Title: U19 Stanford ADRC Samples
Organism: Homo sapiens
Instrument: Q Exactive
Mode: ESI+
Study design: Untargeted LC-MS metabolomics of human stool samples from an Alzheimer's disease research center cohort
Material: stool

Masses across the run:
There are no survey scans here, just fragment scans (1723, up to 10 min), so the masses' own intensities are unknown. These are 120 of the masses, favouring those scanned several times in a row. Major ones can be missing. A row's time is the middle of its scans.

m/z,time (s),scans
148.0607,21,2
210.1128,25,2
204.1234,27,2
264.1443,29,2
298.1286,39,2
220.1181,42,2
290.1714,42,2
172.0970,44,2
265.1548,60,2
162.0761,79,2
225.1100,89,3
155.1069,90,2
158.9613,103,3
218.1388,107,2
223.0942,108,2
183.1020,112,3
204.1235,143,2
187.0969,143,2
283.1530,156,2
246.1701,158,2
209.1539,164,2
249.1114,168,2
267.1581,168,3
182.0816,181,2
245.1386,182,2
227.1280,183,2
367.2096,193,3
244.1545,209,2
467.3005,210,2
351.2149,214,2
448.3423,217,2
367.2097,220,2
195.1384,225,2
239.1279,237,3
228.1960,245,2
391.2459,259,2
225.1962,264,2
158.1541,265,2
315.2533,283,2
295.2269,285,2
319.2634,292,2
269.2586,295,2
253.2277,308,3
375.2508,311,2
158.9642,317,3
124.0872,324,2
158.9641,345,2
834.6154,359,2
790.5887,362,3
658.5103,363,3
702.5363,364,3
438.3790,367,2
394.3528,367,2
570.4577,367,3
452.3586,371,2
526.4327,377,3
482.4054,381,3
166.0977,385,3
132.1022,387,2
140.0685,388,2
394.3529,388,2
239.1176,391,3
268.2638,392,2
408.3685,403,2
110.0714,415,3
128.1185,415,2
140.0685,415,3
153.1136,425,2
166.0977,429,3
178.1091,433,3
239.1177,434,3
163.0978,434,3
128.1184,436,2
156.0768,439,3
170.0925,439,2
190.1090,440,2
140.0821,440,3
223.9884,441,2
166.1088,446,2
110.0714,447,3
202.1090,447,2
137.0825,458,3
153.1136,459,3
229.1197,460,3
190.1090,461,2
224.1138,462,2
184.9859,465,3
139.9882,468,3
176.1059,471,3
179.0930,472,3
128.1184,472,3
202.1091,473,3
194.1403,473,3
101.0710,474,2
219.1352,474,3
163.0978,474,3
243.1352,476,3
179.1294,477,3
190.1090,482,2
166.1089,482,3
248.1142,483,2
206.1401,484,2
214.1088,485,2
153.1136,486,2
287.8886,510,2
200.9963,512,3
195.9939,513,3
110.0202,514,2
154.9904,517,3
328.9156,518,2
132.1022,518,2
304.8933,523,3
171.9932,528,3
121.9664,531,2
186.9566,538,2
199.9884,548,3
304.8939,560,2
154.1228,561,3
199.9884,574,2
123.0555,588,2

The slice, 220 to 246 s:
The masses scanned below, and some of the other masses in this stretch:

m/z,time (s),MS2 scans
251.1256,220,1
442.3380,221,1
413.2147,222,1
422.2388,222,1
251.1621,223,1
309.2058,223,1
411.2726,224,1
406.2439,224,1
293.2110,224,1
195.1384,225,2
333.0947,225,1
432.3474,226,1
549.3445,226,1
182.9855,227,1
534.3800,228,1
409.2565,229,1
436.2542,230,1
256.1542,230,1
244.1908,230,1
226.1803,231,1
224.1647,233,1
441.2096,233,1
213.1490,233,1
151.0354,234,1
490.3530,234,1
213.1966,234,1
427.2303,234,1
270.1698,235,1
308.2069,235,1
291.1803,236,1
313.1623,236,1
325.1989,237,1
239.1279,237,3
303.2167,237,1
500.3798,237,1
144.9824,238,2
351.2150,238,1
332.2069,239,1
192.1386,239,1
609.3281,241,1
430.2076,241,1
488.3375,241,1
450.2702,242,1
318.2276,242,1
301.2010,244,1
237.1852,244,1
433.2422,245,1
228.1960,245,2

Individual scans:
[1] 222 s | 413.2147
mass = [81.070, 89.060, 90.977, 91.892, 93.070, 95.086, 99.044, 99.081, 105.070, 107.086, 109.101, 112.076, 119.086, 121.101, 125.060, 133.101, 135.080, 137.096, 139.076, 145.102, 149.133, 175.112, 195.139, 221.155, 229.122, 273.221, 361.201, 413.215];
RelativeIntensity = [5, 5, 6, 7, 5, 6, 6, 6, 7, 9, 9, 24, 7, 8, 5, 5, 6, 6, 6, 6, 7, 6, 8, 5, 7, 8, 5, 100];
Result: Ion C19H34NaO8+, likely [M+Na]+ of C19H34O8; structure open. This scan alone may not settle the call.
Fragment ions: 81.070 C6H9+; 89.060 C4H9O2+; 93.070 C7H9+; 95.086 C7H11+; 99.044 C5H7O2+; 99.081 C6H11O+; 105.070 C8H9+; 107.086 C8H11+; 109.101 C8H13+; 119.086 C9H11+; 121.101 C9H13+; 125.060 C7H9O2+; 133.101 C10H13+; 135.080 C9H11O+; 137.096 C9H13O+; 139.076 C8H11O2+; 145.102 C11H13+; 149.133 C11H17+; 175.112 C12H15O+; 195.139 C12H19O2+; 221.155 C14H21O2+; 413.215 C19H34NaO8+ (precursor)

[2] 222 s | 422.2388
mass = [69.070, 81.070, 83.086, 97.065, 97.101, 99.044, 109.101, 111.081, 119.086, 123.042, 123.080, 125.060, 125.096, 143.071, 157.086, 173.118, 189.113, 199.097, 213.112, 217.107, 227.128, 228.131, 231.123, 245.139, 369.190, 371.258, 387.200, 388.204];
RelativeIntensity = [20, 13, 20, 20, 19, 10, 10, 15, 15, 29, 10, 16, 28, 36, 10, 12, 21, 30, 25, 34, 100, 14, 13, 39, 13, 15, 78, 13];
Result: Ion formula probably C19H36NO9+.
Fragment ions: 69.070 C5H9+; 81.070 C6H9+; 83.086 C6H11+; 97.065 C6H9O+; 97.101 C7H13+; 99.044 C5H7O2+; 109.101 C8H13+; 111.081 C7H11O+; 119.086 C9H11+; 123.080 C8H11O+; 125.060 C7H9O2+; 125.096 C8H13O+; 143.071 C7H11O3+; 157.086 C8H13O3+; 173.118 C9H17O3+; 189.113 C9H17O4+; 199.097 C10H15O4+; 213.112 C11H17O4+; 217.107 C10H17O5+; 227.128 C12H19O4+; 231.123 C11H19O5+; 245.139 C12H21O5+; 369.190 C19H29O7+

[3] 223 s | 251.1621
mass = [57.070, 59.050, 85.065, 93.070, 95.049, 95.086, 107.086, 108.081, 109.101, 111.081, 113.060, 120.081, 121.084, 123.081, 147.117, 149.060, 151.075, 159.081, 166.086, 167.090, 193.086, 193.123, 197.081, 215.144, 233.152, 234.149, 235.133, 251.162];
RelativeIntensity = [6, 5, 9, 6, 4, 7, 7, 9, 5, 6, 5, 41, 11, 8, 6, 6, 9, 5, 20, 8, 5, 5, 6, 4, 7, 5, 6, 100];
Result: Mass differences fit H2O to 233.152. Low-mass fragments fit 113.060 C6H9O2+, 111.081 C7H11O+, 109.101 C8H13+, 95.086 C7H11+, 85.065 C5H9O+, 59.050 C3H7O+, 57.070 C4H9+. No formula scored well. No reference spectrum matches.

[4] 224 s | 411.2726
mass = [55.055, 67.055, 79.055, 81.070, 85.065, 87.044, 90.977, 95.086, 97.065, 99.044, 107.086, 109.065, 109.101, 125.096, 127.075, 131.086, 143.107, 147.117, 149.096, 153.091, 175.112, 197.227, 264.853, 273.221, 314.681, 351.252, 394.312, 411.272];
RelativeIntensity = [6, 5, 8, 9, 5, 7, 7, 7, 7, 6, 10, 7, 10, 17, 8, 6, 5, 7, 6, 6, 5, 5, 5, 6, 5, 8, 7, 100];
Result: Ion formula probably C21H40NaO6+. This scan alone may not settle the call.
Fragment ions: 55.055 C4H7+; 67.055 C5H7+; 79.055 C6H7+; 81.070 C6H9+; 85.065 C5H9O+; 87.044 C4H7O2+; 95.086 C7H11+; 97.065 C6H9O+; 99.044 C5H7O2+; 107.086 C8H11+; 109.065 C7H9O+; 109.101 C8H13+; 125.096 C8H13O+; 127.075 C7H11O2+; 131.086 C10H11+; 143.107 C8H15O2+; 147.117 C11H15+; 149.096 C10H13O+; 153.091 C9H13O2+; 175.112 C12H15O+; 197.227 C14H29+; 273.221 C19H29O+; 351.252 C19H36NaO4+; 411.272 C21H40NaO6+ (precursor)

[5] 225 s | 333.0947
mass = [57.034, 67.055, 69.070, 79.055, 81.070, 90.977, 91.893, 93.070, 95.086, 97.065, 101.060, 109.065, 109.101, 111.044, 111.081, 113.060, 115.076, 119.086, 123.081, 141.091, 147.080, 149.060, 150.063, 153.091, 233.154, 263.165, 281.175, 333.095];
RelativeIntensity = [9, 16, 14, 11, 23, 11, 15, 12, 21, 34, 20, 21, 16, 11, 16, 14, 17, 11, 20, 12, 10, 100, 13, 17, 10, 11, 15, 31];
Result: Formula candidates: C10H22O10P+, score 0.59; C15H18NaO7+, score 0.14. The first would be C10H21O10P as [M+H]+. Assuming C10H22O10P+: fragment formulas: 153.091 C9H13O2+, 149.060 C9H9O2+, 147.080 C10H11O+, 141.091 C8H13O2+, 123.081 C8H11O+, 119.086 C9H11+, 115.076 C6H11O2+, 113.060 C6H9O2+, 111.081 C7H11O+, 111.044 C6H7O2+, 109.101 C8H13+, 109.065 C7H9O+, 101.060 C5H9O2+, 97.065 C6H9O+, 95.086 C7H11+, 93.070 C7H9+, 81.070 C6H9+, 79.055 C6H7+, 69.070 C5H9+, 67.055 C5H7+, 57.034 C3H5O+. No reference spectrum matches.

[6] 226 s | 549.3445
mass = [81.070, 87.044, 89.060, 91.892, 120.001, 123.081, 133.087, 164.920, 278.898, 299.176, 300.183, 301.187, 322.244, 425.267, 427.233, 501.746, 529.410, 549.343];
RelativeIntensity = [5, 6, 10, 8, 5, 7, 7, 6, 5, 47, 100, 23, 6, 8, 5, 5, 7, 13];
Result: Ion C32H45N4O4+, likely [M+H]+ of C32H44N4O4; structure open. Class: Tetrapyrroles and derivatives. This scan alone may not settle the call.
Fragment ions: 81.070 C6H9+; 87.044 C4H7O2+; 123.081 C8H11O+; 299.176 C18H23N2O2+; 300.183 C18H24N2O2+•; 549.343 C32H45N4O4+ (precursor)

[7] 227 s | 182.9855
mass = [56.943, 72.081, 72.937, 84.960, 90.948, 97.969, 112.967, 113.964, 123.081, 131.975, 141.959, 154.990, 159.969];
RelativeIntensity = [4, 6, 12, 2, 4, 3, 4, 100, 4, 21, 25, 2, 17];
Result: Likely inorganic or metal-containing ion.

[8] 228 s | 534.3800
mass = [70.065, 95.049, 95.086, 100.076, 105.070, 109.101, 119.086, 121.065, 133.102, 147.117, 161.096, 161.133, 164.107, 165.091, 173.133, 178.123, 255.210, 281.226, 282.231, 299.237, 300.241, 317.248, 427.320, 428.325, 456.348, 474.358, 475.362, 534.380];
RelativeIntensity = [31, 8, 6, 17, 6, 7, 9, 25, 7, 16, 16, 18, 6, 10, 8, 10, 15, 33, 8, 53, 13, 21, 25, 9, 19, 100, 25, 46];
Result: Mass differences fit C2H4O2 to 474.358. Low-mass fragments fit 173.133 C13H17+, 164.107 C10H14NO+, 161.133 C12H17+, 147.117 C11H15+, 133.102 C10H13+, 121.065 C8H9O+, 119.086 C9H11+, 109.101 C8H13+, 105.070 C8H9+, 100.076 C5H10NO+, 95.086 C7H11+, 95.049 C6H7O+, 70.065 C4H8N+. Possible markers: 70.065 (proline immonium). No formula scored well. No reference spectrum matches.

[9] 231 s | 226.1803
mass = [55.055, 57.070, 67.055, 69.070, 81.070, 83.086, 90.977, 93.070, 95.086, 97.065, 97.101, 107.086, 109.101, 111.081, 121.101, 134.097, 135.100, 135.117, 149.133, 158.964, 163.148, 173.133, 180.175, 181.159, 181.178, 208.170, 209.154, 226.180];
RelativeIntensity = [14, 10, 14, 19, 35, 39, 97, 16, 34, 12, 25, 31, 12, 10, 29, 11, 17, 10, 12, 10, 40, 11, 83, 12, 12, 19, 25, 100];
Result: Ion formula probably C13H24NO2+.
Fragment ions: 55.055 C4H7+; 57.070 C4H9+; 67.055 C5H7+; 69.070 C5H9+; 81.070 C6H9+; 83.086 C6H11+; 93.070 C7H9+; 95.086 C7H11+; 97.065 C6H9O+; 97.101 C7H13+; 107.086 C8H11+; 109.101 C8H13+; 111.081 C7H11O+; 121.101 C9H13+; 135.117 C10H15+; 149.133 C11H17+; 163.148 C12H19+; 173.133 C13H17+; 180.175 C12H22N+; 181.159 C12H21O+; 208.170 C13H22NO+; 209.154 C13H21O2+; 226.180 C13H24NO2+ (precursor)

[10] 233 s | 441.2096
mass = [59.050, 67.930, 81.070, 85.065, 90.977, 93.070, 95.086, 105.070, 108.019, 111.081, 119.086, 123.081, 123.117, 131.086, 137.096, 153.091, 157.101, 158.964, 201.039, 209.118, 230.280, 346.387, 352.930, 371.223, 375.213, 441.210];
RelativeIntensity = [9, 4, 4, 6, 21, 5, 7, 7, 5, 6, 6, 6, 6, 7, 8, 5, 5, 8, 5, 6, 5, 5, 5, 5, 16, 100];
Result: Ion C20H34NaO9+, likely [M+Na]+ of C20H34O9; structure open. This scan alone may not settle the call.
Fragment ions: 59.050 C3H7O+; 81.070 C6H9+; 85.065 C5H9O+; 93.070 C7H9+; 95.086 C7H11+; 105.070 C8H9+; 111.081 C7H11O+; 119.086 C9H11+; 123.081 C8H11O+; 123.117 C9H15+; 131.086 C10H11+; 137.096 C9H13O+; 153.091 C9H13O2+; 157.101 C12H13+; 201.039 C8H9O6+; 209.118 C12H17O3+; 441.210 C20H34NaO9+ (precursor)

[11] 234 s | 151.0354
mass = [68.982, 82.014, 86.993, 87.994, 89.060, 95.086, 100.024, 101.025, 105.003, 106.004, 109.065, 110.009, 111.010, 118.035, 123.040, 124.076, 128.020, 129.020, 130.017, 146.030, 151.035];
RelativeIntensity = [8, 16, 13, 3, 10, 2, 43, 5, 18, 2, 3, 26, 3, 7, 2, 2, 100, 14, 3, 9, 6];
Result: Reads as magnesium adduct ion (MgC5H7N2O2+).

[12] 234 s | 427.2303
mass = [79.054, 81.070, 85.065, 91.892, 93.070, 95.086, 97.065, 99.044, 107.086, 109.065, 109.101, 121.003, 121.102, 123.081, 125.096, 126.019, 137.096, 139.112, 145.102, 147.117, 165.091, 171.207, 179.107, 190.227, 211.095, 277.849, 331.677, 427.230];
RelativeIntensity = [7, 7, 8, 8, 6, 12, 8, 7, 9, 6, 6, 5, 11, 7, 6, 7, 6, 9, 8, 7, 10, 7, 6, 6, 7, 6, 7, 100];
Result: Ion formula probably C20H36NaO8+. This scan alone may not settle the call.
Fragment ions: 79.054 C6H7+; 81.070 C6H9+; 85.065 C5H9O+; 93.070 C7H9+; 95.086 C7H11+; 97.065 C6H9O+; 99.044 C5H7O2+; 107.086 C8H11+; 109.065 C7H9O+; 109.101 C8H13+; 121.102 C9H13+; 123.081 C8H11O+; 125.096 C8H13O+; 137.096 C9H13O+; 139.112 C9H15O+; 145.102 C11H13+; 147.117 C11H15+; 165.091 C10H13O2+; 179.107 C11H15O2+; 211.095 C9H16NaO4+; 427.230 C20H36NaO8+ (precursor)

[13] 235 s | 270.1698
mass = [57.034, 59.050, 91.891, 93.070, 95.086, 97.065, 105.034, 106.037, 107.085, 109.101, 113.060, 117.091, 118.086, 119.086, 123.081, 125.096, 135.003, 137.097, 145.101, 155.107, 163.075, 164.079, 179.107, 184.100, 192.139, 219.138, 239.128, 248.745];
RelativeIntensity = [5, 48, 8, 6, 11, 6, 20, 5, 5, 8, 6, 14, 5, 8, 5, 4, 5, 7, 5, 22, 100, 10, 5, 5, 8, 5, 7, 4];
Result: Low-mass fragments fit 155.107 C9H15O2+, 137.097 C9H13O+, 123.081 C8H11O+, 119.086 C9H11+, 118.086 C5H12NO2+, 117.091 C6H13O2+, 113.060 C6H9O2+, 109.101 C8H13+, 97.065 C6H9O+, 95.086 C7H11+, 93.070 C7H9+, 59.050 C3H7O+. Formula candidates: C14H24NO4+, score 0.25. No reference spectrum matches.

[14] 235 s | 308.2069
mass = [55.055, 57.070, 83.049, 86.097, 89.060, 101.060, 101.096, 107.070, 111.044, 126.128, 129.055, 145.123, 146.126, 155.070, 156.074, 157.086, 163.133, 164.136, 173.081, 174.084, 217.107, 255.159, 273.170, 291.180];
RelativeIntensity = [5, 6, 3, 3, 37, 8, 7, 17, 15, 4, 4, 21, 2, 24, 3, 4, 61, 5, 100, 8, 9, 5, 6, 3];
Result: Ion formula C14H30NO6+; adduct and structure open.
Fragment ions: 55.055 C4H7+; 57.070 C4H9+; 89.060 C4H9O2+; 101.060 C5H9O2+; 101.096 C6H13O+; 107.070 C4H11O3+; 111.044 C6H7O2+; 129.055 C6H9O3+; 145.123 C8H17O2+; 155.070 C8H11O3+; 163.133 C8H19O3+; 255.159 C14H23O4+; 273.170 C14H25O5+

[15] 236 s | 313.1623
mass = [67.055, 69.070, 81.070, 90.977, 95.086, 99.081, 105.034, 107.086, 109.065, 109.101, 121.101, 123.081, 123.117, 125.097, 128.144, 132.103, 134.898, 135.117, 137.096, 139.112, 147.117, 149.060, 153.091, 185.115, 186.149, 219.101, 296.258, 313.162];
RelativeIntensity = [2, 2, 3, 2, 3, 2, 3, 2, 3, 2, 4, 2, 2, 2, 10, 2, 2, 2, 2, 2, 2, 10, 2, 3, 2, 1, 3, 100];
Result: Ion C14H26NaO6+, likely [M+Na]+ of C14H26O6; structure open. This ion alone may not settle the call.
Fragment ions: 67.055 C5H7+; 69.070 C5H9+; 81.070 C6H9+; 95.086 C7H11+; 99.081 C6H11O+; 105.034 C7H5O+; 107.086 C8H11+; 109.065 C7H9O+; 109.101 C8H13+; 121.101 C9H13+; 123.081 C8H11O+; 123.117 C9H15+; 125.097 C8H13O+; 135.117 C10H15+; 137.096 C9H13O+; 139.112 C9H15O+; 147.117 C11H15+; 149.060 C9H9O2+; 153.091 C9H13O2+; 185.115 C8H18NaO3+; 313.162 C14H26NaO6+ (precursor)

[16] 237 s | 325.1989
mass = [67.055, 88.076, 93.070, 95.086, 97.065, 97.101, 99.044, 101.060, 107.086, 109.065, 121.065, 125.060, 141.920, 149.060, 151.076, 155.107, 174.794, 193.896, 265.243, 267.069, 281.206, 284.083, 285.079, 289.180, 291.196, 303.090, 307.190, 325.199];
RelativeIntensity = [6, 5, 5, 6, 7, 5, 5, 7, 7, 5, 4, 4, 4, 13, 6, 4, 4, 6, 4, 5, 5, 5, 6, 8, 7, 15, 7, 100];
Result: Ion formula C16H30NaO5+; adduct and structure open. This ion alone may not settle the call.

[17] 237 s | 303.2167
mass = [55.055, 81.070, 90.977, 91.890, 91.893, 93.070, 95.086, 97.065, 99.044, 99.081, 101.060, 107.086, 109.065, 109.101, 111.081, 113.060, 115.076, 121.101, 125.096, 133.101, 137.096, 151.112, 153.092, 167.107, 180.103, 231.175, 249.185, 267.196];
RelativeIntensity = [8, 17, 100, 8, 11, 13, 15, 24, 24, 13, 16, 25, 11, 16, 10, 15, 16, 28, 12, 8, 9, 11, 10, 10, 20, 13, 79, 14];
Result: Ion C16H31O5+, likely [M+H]+ of C16H30O5; structure open.
Fragment ions: 55.055 C4H7+; 81.070 C6H9+; 93.070 C7H9+; 95.086 C7H11+; 97.065 C6H9O+; 99.044 C5H7O2+; 99.081 C6H11O+; 101.060 C5H9O2+; 107.086 C8H11+; 109.065 C7H9O+; 109.101 C8H13+; 111.081 C7H11O+; 113.060 C6H9O2+; 115.076 C6H11O2+; 121.101 C9H13+; 125.096 C8H13O+; 133.101 C10H13+; 137.096 C9H13O+; 151.112 C10H15O+; 153.092 C9H13O2+; 231.175 C16H23O+; 249.185 C16H25O2+; 267.196 C16H27O3+

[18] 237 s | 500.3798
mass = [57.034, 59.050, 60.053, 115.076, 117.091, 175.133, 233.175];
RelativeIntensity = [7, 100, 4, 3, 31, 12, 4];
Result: [M+NH4]+ of C24H50O9, probably PPG (8), CC(O)COC(C)COC(C)COC(C)COC(C)COC(C)COC(C)COC(C)CO. Class: Organooxygen compounds.
Fragment ions: 57.034 C3H5O+; 59.050 C3H7O+; 117.091 C6H13O2+; 175.133 C9H19O3+
Chance of each structure for C24H50O9 [M+NH4]+: PPG (8), CC(O)COC(C)COC(C)COC(C)COC(C)COC(C)COC(C)COC(C)CO 72%; CC(O)COC(C)COC(C)COC(C)COCC(C)OCC(C)OCC(C)OCC(C)O 6%; none of these 22%

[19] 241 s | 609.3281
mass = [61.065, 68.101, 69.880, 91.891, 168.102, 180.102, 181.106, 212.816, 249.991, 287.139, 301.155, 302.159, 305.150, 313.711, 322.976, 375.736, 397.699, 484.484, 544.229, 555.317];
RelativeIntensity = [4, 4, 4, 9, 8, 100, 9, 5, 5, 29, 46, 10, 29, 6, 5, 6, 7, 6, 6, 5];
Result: Ion C33H45N4O7+, likely [M+H]+ of C33H44N4O7; structure open. Class: Tetrapyrroles and derivatives. This scan alone may not settle the call.
Fragment ions: 61.065 C3H9O+; 168.102 C9H14NO2+; 180.102 C10H14NO2+; 287.139 C16H19N2O3+; 301.155 C17H21N2O3+; 305.150 C16H21N2O4+; 555.317 C30H43N4O6+

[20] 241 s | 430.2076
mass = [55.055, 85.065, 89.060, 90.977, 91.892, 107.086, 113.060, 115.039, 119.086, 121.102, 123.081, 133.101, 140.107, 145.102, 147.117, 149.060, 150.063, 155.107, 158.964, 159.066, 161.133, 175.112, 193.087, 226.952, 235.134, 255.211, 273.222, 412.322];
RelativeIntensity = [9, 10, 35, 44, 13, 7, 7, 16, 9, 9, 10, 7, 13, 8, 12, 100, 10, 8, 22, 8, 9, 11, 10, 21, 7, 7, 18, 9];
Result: Ion C20H32NO9+, likely [M+NH4]+ of C20H28O9; structure open. This scan alone may not settle the call.
Fragment ions: 55.055 C4H7+; 85.065 C5H9O+; 89.060 C4H9O2+; 107.086 C8H11+; 113.060 C6H9O2+; 115.039 C5H7O3+; 119.086 C9H11+; 121.102 C9H13+; 123.081 C8H11O+; 133.101 C10H13+; 145.102 C11H13+; 147.117 C11H15+; 149.060 C9H9O2+; 155.107 C9H15O2+; 159.066 C7H11O4+; 161.133 C12H17+; 175.112 C12H15O+; 193.087 C11H13O3+; 235.134 C14H19O3+; 255.211 C19H27+

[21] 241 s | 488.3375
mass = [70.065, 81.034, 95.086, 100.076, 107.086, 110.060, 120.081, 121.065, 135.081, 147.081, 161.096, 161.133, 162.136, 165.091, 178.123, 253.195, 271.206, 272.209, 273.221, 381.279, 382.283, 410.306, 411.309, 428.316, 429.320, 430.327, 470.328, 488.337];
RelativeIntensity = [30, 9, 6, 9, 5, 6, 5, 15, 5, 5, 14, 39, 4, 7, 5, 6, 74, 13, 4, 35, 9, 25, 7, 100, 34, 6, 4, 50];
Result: Ion formula C29H46NO5+; adduct and structure open.
Fragment ions: 70.065 C4H8N+; 81.034 C5H5O+; 95.086 C7H11+; 100.076 C5H10NO+; 107.086 C8H11+; 110.060 C6H8NO+; 120.081 C8H10N+; 121.065 C8H9O+; 135.081 C9H11O+; 147.081 C10H11O+; 161.096 C11H13O+; 161.133 C12H17+; 165.091 C10H13O2+; 178.123 C11H16NO+; 253.195 C19H25+; 271.206 C19H27O+; 273.221 C19H29O+; 381.279 C26H37O2+; 410.306 C27H40NO2+; 428.316 C27H42NO3+; 470.328 C29H44NO4+; 488.337 C29H46NO5+ (precursor)

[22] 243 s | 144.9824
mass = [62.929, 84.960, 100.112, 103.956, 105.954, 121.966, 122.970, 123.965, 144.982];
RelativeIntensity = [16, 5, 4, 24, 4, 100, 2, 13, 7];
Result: Likely inorganic or metal-containing ion.

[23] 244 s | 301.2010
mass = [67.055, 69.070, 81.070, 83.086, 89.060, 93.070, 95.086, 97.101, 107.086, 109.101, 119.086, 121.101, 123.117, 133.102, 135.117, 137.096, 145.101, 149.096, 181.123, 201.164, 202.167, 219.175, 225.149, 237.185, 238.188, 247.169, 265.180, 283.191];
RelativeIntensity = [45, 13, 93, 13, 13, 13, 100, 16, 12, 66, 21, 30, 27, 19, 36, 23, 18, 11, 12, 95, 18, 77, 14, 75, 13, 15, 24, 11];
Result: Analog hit: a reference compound | O=C(O)CCCCCCCCCCC(=O)CCCCC(=O)O | [M+H]+ | delta -14.0157 | -CH2. That gives C16H28O5 ([M+H]+). Most simply one CH2 fewer (demethylated form or lower homolog), position undetermined. Treat the relationship as a lead only.
Fragment ions: 67.055 C5H7+; 69.070 C5H9+; 81.070 C6H9+; 83.086 C6H11+; 93.070 C7H9+; 95.086 C7H11+; 97.101 C7H13+; 107.086 C8H11+; 109.101 C8H13+; 119.086 C9H11+; 121.101 C9H13+; 123.117 C9H15+; 133.102 C10H13+; 135.117 C10H15+; 137.096 C9H13O+; 145.101 C11H13+; 149.096 C10H13O+; 181.123 C11H17O2+; 201.164 C15H21+; 219.175 C15H23O+; 237.185 C15H25O2+; 247.169 C16H23O2+; 265.180 C16H25O3+; 283.191 C16H27O4+

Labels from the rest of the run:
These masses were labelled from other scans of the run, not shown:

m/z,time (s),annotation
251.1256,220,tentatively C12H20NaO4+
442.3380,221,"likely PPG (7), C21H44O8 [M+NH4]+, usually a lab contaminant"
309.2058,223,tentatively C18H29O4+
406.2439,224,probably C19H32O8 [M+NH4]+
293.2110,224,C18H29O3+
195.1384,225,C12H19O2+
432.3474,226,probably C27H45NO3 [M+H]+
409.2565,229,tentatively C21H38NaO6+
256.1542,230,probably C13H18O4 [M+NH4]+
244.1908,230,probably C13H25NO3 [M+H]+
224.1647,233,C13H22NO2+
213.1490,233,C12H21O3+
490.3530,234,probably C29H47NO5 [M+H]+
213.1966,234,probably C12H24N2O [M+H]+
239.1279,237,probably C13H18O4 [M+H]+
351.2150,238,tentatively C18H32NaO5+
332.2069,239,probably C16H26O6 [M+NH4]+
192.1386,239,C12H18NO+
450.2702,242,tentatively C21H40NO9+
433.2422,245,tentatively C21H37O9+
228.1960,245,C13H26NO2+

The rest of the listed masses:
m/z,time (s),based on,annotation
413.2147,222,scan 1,probably C19H34O8 [M+Na]+
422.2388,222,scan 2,tentatively C19H36NO9+
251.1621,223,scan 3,no label
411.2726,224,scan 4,tentatively C21H40NaO6+
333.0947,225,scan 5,no label
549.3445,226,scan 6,probably C32H44N4O4 [M+H]+
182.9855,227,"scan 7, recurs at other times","probably an inorganic or metal-containing ion (perhaps background, or a peak's tail)"
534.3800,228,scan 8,no label
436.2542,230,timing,probably [M+NH4]+ of the molecule that gives 441.2096 (C20H34O9)
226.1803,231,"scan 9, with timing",probably [M+H-H2O]+ of the molecule that gives 244.1908 (C13H25NO3)
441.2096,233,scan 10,probably C20H34O9 [M+Na]+
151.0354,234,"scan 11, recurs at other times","probably a magnesium adduct ion (perhaps background, or a peak's tail)"
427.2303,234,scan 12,tentatively C20H36NaO8+
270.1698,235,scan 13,no label
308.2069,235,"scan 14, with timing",probably [M+NH4]+ of the molecule that gives 313.1623 (C14H26O6)
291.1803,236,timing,probably [M+H]+ of the molecule that gives 313.1623 (C14H26O6)
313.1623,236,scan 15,probably C14H26O6 [M+Na]+
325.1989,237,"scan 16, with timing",probably [M+Na]+ of the molecule that gives 303.2167 (C16H30O5)
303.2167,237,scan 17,probably C16H30O5 [M+H]+
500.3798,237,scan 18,"likely PPG (8), C24H50O9 [M+NH4]+, usually a lab contaminant"
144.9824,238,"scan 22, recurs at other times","probably an inorganic or metal-containing ion (perhaps background, or a peak's tail)"
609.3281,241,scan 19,probably C33H44N4O7 [M+H]+
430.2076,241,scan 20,probably C20H28O9 [M+NH4]+
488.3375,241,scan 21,C29H46NO5+
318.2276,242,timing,probably [M+NH4]+ of the molecule that gives 301.2010 (C16H28O5)
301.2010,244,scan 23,probably C16H28O5 [M+H]+
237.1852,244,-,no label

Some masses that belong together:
- At 230 s, 2 masses probably come from one molecule, C13H25NO3: 244.1908 [M+H]+ and 226.1803 [M+H-H2O]+.
- At 233 s, 2 masses probably come from one molecule, C20H34O9: 441.2096 [M+Na]+ and 436.2542 [M+NH4]+.
- At 236 s, 3 masses probably come from one molecule, C14H26O6: 313.1623 [M+Na]+, 291.1803 [M+H]+ and 308.2069 [M+NH4]+.
- At 237 s, 2 masses probably come from one molecule, C16H30O5: 303.2167 [M+H]+ and 325.1989 [M+Na]+.
- At 244 s, 2 masses probably come from one molecule, C16H28O5: 301.2010 [M+H]+ and 318.2276 [M+NH4]+.